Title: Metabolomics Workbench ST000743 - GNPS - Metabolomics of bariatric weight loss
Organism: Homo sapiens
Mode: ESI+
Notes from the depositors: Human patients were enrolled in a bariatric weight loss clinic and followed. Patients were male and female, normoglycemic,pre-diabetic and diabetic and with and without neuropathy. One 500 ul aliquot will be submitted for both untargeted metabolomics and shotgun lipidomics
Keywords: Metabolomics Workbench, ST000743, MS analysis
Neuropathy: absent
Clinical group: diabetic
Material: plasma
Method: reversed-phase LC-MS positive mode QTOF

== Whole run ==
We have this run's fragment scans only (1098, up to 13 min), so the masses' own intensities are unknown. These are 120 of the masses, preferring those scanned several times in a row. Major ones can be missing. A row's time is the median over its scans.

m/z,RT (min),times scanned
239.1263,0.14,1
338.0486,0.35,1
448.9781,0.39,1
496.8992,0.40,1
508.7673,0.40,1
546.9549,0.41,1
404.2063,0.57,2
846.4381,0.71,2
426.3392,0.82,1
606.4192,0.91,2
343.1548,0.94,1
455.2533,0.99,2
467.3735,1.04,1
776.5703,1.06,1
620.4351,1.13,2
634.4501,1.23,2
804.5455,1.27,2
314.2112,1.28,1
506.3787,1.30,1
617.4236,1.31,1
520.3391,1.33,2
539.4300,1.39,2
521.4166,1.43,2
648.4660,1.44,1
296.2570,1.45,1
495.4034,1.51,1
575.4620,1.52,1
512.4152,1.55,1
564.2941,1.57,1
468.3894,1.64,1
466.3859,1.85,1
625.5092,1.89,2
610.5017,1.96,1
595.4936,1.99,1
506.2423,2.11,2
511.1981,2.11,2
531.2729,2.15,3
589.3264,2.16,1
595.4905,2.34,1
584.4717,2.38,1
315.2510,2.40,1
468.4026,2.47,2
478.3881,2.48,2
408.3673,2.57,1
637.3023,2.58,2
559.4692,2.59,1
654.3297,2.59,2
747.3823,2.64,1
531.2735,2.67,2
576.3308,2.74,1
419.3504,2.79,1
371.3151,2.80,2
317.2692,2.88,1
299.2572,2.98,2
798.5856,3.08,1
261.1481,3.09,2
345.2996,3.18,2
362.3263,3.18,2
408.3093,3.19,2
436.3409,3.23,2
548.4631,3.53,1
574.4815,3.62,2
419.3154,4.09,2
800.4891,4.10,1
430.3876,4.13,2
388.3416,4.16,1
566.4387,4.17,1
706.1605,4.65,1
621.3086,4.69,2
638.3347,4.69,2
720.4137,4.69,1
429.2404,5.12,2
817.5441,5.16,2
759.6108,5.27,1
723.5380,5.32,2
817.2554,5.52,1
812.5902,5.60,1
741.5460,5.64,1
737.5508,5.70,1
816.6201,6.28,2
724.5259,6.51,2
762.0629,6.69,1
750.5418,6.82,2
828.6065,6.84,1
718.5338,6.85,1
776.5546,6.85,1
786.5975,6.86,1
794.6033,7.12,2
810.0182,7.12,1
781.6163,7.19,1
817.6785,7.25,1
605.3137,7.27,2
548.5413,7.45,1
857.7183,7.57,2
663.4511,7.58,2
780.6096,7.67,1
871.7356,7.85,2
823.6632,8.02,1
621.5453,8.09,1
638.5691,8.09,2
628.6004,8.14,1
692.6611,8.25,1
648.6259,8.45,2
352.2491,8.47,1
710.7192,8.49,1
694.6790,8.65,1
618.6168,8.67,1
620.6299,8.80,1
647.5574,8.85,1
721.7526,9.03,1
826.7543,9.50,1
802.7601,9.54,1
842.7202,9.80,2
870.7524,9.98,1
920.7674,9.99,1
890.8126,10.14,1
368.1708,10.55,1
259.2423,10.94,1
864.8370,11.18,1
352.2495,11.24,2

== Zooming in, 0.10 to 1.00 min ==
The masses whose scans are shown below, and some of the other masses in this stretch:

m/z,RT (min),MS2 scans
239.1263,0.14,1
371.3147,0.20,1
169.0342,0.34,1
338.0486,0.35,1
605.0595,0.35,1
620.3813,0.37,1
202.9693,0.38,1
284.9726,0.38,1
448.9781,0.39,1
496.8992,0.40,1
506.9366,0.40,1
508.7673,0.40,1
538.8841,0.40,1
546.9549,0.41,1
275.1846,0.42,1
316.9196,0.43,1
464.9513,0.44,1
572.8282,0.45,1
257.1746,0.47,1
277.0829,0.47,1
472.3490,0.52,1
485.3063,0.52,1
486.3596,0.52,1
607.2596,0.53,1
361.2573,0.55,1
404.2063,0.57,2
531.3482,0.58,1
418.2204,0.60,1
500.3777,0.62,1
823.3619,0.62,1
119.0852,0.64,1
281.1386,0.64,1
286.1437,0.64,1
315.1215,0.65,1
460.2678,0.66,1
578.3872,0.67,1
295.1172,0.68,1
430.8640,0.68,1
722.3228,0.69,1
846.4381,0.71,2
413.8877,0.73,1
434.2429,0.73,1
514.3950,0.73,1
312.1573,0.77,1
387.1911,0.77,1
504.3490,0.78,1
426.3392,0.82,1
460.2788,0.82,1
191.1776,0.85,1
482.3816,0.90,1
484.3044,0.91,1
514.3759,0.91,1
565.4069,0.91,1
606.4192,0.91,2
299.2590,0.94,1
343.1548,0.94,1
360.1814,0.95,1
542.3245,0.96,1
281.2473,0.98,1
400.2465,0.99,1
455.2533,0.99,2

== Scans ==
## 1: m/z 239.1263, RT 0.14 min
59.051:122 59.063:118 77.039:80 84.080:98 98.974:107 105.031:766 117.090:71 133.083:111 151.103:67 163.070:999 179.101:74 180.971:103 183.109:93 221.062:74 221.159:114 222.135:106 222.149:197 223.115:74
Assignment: Neutral losses: C6H12O6 to 59.063. Small ions: 77.039 C6H5+.

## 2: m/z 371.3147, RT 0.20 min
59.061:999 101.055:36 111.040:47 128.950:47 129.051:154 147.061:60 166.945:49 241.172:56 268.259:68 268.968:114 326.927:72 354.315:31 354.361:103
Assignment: Best ion formula, uncertain: C22H43O4+. This spectrum alone may not be enough to confirm it.

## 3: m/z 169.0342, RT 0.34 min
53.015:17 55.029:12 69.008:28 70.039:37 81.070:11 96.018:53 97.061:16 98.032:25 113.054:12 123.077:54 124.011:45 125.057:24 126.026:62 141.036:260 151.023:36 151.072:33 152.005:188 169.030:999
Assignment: Neutral losses: H2O to 151.023. Small ions: 70.039 C2H4N3+, 69.008 C2HN2O+.

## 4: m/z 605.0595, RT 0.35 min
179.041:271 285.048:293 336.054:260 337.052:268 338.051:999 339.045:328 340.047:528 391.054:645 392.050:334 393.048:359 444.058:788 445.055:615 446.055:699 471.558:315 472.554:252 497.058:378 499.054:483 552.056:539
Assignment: Reads as inorganic or metal-containing ion. This scan alone may not settle the call.

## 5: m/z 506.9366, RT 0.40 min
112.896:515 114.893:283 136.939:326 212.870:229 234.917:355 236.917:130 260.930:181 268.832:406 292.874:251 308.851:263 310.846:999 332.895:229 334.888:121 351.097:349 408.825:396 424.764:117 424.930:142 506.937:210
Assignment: Reads as inorganic or metal-containing ion.

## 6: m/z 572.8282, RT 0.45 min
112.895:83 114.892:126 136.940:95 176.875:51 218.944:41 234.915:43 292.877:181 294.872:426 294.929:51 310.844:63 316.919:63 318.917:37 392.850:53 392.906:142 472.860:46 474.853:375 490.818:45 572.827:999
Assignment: Reads as inorganic or metal-containing ion.

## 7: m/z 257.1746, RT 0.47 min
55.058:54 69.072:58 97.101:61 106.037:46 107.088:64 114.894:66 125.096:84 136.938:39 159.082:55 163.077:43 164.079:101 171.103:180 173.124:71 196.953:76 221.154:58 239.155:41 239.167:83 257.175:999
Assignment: Best ion formula, uncertain: C14H25O4+. This spectrum alone may not be enough to confirm it.

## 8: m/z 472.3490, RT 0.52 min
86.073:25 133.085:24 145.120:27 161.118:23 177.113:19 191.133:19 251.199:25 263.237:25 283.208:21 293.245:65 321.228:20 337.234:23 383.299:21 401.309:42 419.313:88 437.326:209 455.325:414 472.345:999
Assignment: Neutral losses: NH3 to 455.325. Small ions: 161.118 C8H17O3+.

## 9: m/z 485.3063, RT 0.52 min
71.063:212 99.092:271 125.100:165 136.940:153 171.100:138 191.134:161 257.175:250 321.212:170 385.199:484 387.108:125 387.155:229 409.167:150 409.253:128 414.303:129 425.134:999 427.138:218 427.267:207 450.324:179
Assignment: Small ions: 99.092 C5H11N2+.

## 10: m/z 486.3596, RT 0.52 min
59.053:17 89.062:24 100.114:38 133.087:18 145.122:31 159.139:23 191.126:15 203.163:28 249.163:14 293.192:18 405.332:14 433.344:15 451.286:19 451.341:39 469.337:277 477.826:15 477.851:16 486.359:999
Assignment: Ranked ion formulas (unconfirmed): C27H52NO4S+ 0.24. Small ions: 133.087 C6H13O3+.

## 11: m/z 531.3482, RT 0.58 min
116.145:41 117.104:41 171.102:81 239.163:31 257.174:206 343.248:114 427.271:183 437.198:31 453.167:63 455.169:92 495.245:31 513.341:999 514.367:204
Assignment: Neutral losses: H2O to 513.341. Small ions: 171.102 C9H15O3+.

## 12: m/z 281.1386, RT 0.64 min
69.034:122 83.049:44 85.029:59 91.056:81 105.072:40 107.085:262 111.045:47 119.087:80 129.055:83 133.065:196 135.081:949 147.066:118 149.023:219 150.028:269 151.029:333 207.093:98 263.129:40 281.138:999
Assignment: C15H21O5+; most likely C15H20O5 as [M+H]+. No structure assigned.
Peak assignments: m/z 69.034 C4H5O+; m/z 83.049 C5H7O+; m/z 85.029 C4H5O2+; m/z 107.085 C8H11+; m/z 111.045 C6H7O2+; m/z 129.055 C6H9O3+; m/z 133.065 C9H9O+; m/z 135.081 C9H11O+; m/z 147.066 C6H11O4+; m/z 149.023 C8H5O3+; m/z 263.129 C15H19O4+ loss of H2O; m/z 281.138 precursor

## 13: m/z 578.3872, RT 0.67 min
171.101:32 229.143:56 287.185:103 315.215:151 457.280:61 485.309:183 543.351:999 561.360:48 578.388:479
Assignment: Neutral losses: H2O + NH3 to 543.351.

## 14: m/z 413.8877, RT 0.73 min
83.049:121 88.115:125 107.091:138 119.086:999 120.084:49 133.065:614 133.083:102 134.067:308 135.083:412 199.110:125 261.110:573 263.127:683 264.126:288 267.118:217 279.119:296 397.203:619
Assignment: Small ions: 119.086 C9H11+, 83.049 C5H7O+.

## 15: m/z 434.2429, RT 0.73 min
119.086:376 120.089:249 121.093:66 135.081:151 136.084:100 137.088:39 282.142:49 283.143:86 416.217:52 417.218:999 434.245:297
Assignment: Formula only (level 4): C26H31N3O3, [M+H]+.
Peak assignments: m/z 119.086 C9H11+; m/z 135.081 C9H11O+; m/z 283.143 C17H19N2O2+; m/z 417.218 C26H29N2O3+ loss of NH3; m/z 434.245 precursor

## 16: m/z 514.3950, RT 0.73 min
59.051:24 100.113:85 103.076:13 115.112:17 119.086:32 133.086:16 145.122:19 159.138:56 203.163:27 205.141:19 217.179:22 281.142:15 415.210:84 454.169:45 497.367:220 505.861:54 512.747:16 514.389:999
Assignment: Small ions: 119.086 C9H11+, 100.113 C6H14N+.

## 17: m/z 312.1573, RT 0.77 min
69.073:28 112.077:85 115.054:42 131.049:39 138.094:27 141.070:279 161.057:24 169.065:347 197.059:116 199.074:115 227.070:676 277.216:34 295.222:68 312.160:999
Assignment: [M+H]+ of C19H21NO3, probably Piperettine, O=C(C=CC=CC=Cc1ccc2c(c1)OCO2)N1CCCCC1. Class: Benzodioxoles.
Peak assignments: m/z 112.077 C6H10NO+ from *C(=O)N1CCCCC1; m/z 115.054 C9H7+; m/z 131.049 C9H7O+; m/z 141.070 C11H9+; m/z 169.065 C12H9O+; m/z 197.059 C13H9O2+; m/z 227.070 C14H11O3+ from *C(=O)C=CC=CC=Cc1ccc2c(c1)OCO2; m/z 312.160 precursor
Candidates for C19H21NO3 [M+H]+, with the chance of each: 71% Piperettine, O=C(C=CC=CC=Cc1ccc2c(c1)OCO2)N1CCCCC1; 29% not listed

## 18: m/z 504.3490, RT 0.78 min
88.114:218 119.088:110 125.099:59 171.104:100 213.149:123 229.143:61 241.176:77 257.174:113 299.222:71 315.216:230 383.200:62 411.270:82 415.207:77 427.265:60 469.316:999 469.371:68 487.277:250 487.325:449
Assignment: Ranked ion formulas (unconfirmed): C26H50NO8+ 0.29. Neutral losses: NH3 to 487.325.

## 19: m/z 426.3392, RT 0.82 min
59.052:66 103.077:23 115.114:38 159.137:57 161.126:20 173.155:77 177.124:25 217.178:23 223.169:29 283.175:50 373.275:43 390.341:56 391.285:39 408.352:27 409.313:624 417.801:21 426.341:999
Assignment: Ranked ion formulas (unconfirmed): C25H48NO2S+ 0.18. Neutral losses: NH3 to 409.313. Small ions: 173.155 C10H21O2+.

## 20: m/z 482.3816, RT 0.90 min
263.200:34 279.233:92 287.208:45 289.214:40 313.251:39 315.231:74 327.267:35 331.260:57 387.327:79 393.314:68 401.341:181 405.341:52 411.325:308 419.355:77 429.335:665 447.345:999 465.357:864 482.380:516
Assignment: C28H52NO5+; most likely C28H48O5 as [M+NH4]+. No structure assigned.
Peak assignments: m/z 279.233 C18H31O2+; m/z 387.327 C26H43O2+; m/z 393.314 C28H41O+; m/z 401.341 C27H45O2+; m/z 411.325 C28H43O2+; m/z 429.335 C28H45O3+ loss of 2 H2O + NH3; m/z 447.345 C28H47O4+ loss of H2O + NH3; m/z 465.357 C28H49O5+ loss of NH3; m/z 482.380 precursor

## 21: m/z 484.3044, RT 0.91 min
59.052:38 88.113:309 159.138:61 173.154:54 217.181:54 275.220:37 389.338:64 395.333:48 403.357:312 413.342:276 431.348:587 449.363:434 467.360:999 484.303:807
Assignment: Small ions: 173.154 C10H21O2+, 159.138 C9H19O2+.

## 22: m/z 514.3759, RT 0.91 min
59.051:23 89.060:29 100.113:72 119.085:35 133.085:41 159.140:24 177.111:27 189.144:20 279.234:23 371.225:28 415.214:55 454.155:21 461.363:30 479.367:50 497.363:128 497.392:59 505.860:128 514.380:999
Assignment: Small ions: 119.085 C9H11+, 100.113 C6H14N+, 89.060 C4H9O2+. Commonly read as 89.060 (polyethylene glycol unit), though other structures fit.

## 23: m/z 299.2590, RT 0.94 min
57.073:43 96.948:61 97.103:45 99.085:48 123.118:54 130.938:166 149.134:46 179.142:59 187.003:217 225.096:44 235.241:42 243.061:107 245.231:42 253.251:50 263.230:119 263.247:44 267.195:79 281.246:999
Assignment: Best ion formula, uncertain: C18H35O3+. This scan alone may not settle the call.

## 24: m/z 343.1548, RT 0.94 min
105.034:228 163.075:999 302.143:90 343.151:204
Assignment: [M+H]+ of C20H22O5; best candidate, uncertain: Di(propylene glycol) dibenzoate, CC(COCC(C)OC(=O)c1ccccc1)OC(=O)c1ccccc1. Class: Benzene and substituted derivatives.
Peak assignments: m/z 105.034 C7H5O+; m/z 163.075 C10H11O2+; m/z 343.151 precursor
Candidates for C20H22O5 [M+H]+, with the chance of each: 69% Di(propylene glycol) dibenzoate, CC(COCC(C)OC(=O)c1ccccc1)OC(=O)c1ccccc1; 9% 2-(2-benzoyloxypropoxy)propyl benzoate, CC(COC(=O)c1ccccc1)OCC(C)OC(=O)c1ccccc1; 8% 3-(3-benzoyloxypropoxy)propyl benzoate, O=C(OCCCOCCCOC(=O)c1ccccc1)c1ccccc1; 8% 2-(1-benzoyloxypropan-2-yloxy)propyl benzoate, CC(COC(=O)c1ccccc1)OC(C)COC(=O)c1ccccc1; 6% not listed

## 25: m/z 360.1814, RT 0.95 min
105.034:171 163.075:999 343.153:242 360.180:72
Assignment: Appears at about the same time as scan 24, and the two masses fit one molecule, C20H22O5, as [M+H]+ there and [M+NH4]+ here. Tentatively Di(propylene glycol) dibenzoate, CC(COCC(C)OC(=O)c1ccccc1)OC(=O)c1ccccc1 or a related isomer (C20H22O5, [M+NH4]+).
Peak assignments: m/z 105.034 C7H5O+; m/z 163.075 C10H11O2+; m/z 343.153 C20H23O5+ loss of NH3; m/z 360.180 precursor
Candidates for C20H22O5 [M+NH4]+, with the chance of each: 40% Di(propylene glycol) dibenzoate, CC(COCC(C)OC(=O)c1ccccc1)OC(=O)c1ccccc1; 8% 3-(3-benzoyloxypropoxy)propyl benzoate, O=C(OCCCOCCCOC(=O)c1ccccc1)c1ccccc1; 4% 2-(2-benzoyloxypropoxy)propyl benzoate, CC(COC(=O)c1ccccc1)OCC(C)OC(=O)c1ccccc1; 3% 2-(1-benzoyloxypropan-2-yloxy)propyl benzoate, CC(COC(=O)c1ccccc1)OC(C)COC(=O)c1ccccc1; 45% not listed

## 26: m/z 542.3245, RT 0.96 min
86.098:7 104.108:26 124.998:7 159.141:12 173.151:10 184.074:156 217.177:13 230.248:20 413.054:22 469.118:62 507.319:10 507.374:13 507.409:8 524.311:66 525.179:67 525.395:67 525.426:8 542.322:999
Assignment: LPC 20:5, C28H48NO7P, [M+H]+; lysophosphatidylcholine by its class-specific fragments.
Peak assignments: m/z 104.108 C5H14NO+; m/z 184.074 C5H15NO4P+; m/z 230.248 C14H32NO+; m/z 524.311 C28H47NO6P+ loss of H2O; m/z 542.322 precursor

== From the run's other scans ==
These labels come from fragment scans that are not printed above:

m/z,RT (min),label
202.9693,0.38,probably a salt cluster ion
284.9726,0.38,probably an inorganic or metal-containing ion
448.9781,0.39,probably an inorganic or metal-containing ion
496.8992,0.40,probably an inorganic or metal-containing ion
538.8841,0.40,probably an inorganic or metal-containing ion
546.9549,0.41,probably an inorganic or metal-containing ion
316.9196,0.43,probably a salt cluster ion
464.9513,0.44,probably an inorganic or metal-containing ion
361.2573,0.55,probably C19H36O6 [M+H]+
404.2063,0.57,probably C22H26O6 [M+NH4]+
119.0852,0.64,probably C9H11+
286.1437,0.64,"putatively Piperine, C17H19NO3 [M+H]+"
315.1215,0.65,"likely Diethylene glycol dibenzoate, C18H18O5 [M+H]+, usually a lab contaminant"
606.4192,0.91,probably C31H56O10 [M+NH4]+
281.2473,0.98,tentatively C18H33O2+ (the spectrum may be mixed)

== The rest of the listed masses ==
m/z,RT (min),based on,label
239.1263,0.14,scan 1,unknown
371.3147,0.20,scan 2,tentatively C22H43O4+
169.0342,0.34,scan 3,unknown
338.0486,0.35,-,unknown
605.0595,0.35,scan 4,probably an inorganic or metal-containing ion
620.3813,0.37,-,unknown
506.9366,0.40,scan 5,probably an inorganic or metal-containing ion
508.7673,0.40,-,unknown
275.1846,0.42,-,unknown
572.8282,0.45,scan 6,probably an inorganic or metal-containing ion
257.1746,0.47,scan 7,tentatively C14H25O4+
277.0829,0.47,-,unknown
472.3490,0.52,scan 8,unknown
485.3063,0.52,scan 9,unknown
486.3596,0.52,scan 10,unknown
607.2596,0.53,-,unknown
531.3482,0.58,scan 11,unknown
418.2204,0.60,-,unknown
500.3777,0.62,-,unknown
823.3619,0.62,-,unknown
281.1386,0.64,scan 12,probably C15H20O5 [M+H]+
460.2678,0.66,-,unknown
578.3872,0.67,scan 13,unknown
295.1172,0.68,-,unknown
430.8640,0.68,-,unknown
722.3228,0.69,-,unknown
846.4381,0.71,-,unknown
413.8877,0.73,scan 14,unknown
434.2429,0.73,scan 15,probably C26H31N3O3 [M+H]+
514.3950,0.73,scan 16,unknown
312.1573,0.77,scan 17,"likely Piperettine, C19H21NO3 [M+H]+"
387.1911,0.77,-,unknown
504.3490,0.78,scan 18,unknown
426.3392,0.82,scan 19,unknown
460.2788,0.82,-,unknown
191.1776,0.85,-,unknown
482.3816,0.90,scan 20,probably C28H48O5 [M+NH4]+
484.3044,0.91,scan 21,unknown
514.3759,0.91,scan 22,unknown
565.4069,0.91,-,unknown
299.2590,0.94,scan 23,tentatively C18H35O3+
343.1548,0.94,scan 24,"tentatively Di(propylene glycol) dibenzoate, C20H22O5 [M+H]+, usually a lab contaminant"
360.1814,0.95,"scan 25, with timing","probably [M+NH4]+ of the molecule that gives 343.1548 (tentatively Di(propylene glycol) dibenzoate), usually a lab contaminant"
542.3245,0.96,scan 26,"LPC 20:5, C28H48NO7P [M+H]+"
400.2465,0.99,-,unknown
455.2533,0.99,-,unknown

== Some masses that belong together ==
- At 0.94 min, 2 masses probably come from one molecule, tentatively Di(propylene glycol) dibenzoate (C20H22O5), usually a lab contaminant: 343.1548 [M+H]+ and 360.1814 [M+NH4]+.